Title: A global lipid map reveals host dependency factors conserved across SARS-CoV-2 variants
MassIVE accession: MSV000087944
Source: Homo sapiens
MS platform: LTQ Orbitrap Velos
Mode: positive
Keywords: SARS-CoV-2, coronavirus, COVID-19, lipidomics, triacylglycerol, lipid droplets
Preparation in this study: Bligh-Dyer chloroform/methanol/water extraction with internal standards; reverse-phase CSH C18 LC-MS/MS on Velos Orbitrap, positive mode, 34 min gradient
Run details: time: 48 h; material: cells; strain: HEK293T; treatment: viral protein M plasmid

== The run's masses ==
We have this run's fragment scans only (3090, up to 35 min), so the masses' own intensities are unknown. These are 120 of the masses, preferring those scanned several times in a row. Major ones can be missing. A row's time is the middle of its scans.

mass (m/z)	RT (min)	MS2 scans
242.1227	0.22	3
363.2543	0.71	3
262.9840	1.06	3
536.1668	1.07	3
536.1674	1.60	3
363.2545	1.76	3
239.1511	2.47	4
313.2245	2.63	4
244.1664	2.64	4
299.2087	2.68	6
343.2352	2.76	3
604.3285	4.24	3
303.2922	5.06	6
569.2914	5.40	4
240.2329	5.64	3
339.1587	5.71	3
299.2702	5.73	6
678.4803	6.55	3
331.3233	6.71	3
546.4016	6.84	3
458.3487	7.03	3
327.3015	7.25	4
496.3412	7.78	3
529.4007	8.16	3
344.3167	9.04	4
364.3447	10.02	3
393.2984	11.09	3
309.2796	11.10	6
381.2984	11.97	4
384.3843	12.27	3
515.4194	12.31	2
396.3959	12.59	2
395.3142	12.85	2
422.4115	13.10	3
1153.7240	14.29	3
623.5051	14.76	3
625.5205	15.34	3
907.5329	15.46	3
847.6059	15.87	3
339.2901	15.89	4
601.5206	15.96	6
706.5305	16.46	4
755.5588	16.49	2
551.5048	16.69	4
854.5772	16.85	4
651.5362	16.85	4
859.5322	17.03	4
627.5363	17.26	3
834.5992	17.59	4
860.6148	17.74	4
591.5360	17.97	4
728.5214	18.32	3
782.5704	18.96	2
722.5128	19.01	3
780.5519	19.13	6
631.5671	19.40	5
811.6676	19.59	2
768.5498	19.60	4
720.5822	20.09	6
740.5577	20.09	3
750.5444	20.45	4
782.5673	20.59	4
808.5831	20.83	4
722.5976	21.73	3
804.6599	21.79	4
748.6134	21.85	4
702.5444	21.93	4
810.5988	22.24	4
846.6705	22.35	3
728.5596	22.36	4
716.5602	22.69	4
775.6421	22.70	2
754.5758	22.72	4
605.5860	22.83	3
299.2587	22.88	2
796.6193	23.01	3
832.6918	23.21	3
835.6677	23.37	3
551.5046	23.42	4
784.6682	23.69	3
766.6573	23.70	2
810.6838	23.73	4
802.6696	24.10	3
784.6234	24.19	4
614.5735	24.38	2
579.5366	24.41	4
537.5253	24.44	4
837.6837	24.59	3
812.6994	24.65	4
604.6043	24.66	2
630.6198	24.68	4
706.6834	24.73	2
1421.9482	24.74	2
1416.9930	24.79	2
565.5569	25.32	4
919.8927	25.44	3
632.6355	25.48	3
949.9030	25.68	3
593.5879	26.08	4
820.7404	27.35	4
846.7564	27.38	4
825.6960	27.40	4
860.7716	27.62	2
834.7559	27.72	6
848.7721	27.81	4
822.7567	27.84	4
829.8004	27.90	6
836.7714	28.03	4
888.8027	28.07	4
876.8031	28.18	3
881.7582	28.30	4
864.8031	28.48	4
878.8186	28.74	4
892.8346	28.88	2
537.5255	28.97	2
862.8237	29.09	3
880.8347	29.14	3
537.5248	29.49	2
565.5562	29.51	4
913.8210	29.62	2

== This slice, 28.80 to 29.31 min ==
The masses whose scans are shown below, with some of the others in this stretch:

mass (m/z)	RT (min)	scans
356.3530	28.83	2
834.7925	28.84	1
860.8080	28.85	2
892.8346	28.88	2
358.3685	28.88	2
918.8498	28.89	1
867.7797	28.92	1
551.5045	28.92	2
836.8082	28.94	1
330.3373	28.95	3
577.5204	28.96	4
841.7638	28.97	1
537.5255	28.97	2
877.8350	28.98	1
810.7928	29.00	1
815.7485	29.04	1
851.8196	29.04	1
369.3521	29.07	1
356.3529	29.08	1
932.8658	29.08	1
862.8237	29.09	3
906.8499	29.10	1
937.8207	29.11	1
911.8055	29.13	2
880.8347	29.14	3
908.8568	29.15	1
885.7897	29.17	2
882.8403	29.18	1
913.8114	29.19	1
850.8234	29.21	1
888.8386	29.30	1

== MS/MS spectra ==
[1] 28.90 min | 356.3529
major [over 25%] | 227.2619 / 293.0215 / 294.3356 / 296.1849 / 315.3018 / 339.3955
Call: Ion formula C22H46NO2+; adduct and structure open. Some main peaks are unassigned, so the spectrum may be mixed.

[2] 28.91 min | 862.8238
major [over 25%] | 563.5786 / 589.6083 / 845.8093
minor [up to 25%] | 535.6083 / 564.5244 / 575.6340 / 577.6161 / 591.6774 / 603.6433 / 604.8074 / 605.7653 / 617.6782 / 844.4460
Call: Best ion formula, uncertain: C55H108NO5+.

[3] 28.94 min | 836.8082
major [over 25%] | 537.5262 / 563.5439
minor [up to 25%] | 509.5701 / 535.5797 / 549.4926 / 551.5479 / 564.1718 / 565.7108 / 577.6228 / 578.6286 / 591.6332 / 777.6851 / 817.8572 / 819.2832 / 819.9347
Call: Ion formula C53H106NO5+; adduct and structure open.

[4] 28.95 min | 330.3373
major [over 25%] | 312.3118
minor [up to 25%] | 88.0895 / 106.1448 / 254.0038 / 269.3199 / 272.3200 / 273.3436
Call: Ion formula C20H44NO2+; adduct and structure open. Some main peaks are unassigned, so the spectrum may be mixed.

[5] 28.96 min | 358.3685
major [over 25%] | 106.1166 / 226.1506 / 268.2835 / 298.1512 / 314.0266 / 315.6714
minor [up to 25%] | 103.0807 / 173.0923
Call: Best ion formula, uncertain: C22H48NO2+. Some main peaks are unassigned, so the spectrum may be mixed.

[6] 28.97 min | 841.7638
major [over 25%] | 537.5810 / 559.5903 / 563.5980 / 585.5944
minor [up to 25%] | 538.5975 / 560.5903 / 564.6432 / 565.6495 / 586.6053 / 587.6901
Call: Ion formula C53H102NaO5+; adduct and structure open. This ion alone may not settle the call.

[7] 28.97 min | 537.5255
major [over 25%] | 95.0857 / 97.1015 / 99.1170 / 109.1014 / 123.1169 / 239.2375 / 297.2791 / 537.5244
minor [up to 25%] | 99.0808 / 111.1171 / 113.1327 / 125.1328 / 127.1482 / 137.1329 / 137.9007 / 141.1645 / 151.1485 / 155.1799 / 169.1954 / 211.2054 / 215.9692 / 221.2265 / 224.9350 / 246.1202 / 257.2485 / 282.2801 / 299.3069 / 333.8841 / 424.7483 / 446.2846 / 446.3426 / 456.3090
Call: Ranked ion formulas (unconfirmed): C35H69O3+, score 0.86. The first would be C35H68O3 as [M+H]+. If C35H69O3+: assigned product ions: 239.2375 C16H31O+, 95.0857 C7H11+.

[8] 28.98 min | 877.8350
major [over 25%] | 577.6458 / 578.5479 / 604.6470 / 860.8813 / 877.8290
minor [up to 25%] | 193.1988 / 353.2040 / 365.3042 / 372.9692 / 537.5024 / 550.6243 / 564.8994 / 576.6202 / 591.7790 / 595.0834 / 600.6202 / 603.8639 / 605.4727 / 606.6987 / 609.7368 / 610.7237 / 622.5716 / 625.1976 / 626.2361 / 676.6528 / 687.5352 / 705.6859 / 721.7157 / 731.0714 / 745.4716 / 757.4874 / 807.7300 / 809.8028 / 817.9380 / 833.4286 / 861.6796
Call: Best ion formula, uncertain: C55H109N2O5+. This ion alone may not settle the call.

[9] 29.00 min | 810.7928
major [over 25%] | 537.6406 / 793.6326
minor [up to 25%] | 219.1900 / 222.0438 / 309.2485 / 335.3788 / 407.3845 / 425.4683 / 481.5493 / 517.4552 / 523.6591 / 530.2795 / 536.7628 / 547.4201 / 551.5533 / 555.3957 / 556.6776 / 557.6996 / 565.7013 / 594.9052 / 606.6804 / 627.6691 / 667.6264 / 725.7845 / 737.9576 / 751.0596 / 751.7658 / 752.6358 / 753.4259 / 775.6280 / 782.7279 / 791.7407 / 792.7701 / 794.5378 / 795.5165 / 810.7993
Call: Best ion formula, uncertain: C51H104NO5+. A better scan would help confirm this.

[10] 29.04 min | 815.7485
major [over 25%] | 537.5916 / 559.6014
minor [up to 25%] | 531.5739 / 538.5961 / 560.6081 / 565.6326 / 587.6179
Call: Best ion formula, uncertain: C51H100NaO5+. This ion alone may not settle the call.

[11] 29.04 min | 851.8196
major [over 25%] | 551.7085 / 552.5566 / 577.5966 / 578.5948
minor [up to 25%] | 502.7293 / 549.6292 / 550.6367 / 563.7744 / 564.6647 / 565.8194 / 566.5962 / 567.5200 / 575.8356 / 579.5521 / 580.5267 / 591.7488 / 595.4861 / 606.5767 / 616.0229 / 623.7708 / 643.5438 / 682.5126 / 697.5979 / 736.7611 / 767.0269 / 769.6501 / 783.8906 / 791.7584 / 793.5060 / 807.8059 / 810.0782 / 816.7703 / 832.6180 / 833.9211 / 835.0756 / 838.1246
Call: Best ion formula, uncertain: C53H107N2O5+. A better scan would help confirm this.

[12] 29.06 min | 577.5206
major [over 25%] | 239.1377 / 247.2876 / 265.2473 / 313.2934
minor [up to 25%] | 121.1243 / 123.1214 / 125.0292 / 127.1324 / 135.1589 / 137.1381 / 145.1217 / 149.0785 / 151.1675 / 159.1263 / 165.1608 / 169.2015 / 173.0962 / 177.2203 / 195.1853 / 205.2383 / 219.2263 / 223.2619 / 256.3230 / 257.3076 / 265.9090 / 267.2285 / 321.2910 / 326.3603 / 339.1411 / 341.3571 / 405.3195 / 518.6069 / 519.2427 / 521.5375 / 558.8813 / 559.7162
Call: Best ion formula, uncertain: C37H69O4+. A better scan would help confirm this. Some main peaks are unassigned, so the spectrum may be mixed.

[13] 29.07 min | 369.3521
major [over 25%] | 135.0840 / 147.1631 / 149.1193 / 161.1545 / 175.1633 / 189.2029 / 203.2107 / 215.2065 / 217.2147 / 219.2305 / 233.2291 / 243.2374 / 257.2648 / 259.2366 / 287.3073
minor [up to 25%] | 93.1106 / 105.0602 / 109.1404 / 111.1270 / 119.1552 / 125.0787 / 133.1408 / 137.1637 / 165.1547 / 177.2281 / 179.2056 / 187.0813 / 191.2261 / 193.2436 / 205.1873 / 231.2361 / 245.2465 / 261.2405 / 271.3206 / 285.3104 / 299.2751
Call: Best ion formula, uncertain: C27H45+. A better scan would help confirm this. Some main peaks are unassigned, so the spectrum may be mixed.

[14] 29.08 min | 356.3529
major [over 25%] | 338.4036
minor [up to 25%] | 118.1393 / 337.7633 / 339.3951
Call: Ion formula C22H46NO2+; adduct and structure open. Some main peaks are unassigned, so the spectrum may be mixed.

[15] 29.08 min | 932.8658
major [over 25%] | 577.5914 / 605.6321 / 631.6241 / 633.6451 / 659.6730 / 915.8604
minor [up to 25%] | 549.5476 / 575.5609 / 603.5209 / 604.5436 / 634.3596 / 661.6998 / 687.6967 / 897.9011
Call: Assigned ions: 659.6730 C45H87O2+, 577.5914 C39H77O2+. Best ion formula, uncertain: C59H114NO6+.

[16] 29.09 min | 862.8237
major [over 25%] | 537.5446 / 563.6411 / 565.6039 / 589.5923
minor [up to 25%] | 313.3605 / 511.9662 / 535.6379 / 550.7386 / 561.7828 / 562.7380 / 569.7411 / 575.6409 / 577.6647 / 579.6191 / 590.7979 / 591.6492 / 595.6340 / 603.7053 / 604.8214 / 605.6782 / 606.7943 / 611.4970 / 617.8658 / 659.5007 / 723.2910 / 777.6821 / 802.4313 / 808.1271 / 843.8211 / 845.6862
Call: Assigned product ions: 589.5923 C40H77O2+, 577.6647 C41H85+. Best ion formula, uncertain: C55H108NO5+.

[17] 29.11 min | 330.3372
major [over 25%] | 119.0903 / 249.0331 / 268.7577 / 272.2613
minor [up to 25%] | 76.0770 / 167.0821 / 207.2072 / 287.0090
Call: Best ion formula, uncertain: C20H44NO2+. Some main peaks are unassigned, so the spectrum may be mixed.

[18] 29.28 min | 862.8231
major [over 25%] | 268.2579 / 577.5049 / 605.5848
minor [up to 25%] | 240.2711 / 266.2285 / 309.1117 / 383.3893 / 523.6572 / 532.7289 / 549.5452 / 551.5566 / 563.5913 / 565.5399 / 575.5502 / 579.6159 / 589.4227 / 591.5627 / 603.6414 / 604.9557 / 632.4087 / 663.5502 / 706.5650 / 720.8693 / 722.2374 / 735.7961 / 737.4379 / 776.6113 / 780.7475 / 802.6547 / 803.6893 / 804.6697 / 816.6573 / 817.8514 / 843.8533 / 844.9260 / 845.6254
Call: Best ion formula, uncertain: C55H108NO5+. A better scan would help confirm this.

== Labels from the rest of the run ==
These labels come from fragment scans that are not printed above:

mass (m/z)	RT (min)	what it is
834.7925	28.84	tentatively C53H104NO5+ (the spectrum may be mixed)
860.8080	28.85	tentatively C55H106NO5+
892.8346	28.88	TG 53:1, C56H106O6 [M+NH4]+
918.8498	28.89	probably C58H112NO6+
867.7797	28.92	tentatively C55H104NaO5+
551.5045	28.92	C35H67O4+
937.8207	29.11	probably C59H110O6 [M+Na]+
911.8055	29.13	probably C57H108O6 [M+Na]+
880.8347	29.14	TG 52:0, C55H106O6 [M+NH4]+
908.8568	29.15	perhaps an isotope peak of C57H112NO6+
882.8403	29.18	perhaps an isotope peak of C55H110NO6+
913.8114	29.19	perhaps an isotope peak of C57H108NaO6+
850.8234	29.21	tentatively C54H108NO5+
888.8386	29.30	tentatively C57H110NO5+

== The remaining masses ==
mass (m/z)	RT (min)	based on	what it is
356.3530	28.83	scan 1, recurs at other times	probably C22H46NO2+ (the spectrum may be mixed) (perhaps background, or a peak's tail)
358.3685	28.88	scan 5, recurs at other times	tentatively C22H48NO2+ (the spectrum may be mixed) (perhaps background, or a peak's tail)
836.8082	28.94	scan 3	probably C53H106NO5+
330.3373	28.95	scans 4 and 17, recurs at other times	probably C20H44NO2+ (the spectrum may be mixed) (perhaps background, or a peak's tail)
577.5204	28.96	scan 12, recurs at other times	tentatively C37H69O4+ (the spectrum may be mixed) (perhaps background, or a peak's tail)
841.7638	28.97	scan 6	probably C53H102NaO5+
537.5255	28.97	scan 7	no label
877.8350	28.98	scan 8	tentatively C55H109N2O5+
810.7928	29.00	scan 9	tentatively C51H104NO5+
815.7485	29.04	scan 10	tentatively C51H100NaO5+
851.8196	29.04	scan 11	tentatively C53H107N2O5+
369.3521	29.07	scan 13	tentatively C27H45+ (the spectrum may be mixed)
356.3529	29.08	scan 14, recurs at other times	probably C22H46NO2+ (the spectrum may be mixed) (perhaps background, or a peak's tail)
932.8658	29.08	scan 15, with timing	probably [M+NH4]+ of the molecule that gives 937.8207 (C59H110O6)
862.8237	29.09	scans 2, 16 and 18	tentatively C55H108NO5+
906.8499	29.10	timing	probably [M+NH4]+ of the molecule that gives 911.8055 (C57H108O6)
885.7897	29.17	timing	probably [M+Na]+ of the molecule that gives 880.8347 (TG 52:0)

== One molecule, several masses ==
- At 29.11 min, 2 masses probably come from one molecule, C59H110O6: 937.8207 [M+Na]+ and 932.8658 [M+NH4]+.
- At 29.13 min, 2 masses probably come from one molecule, C57H108O6: 911.8055 [M+Na]+ and 906.8499 [M+NH4]+.
- At 29.14 min, 2 masses probably come from one molecule, TG 52:0 (C55H106O6): 880.8347 [M+NH4]+ and 885.7897 [M+Na]+.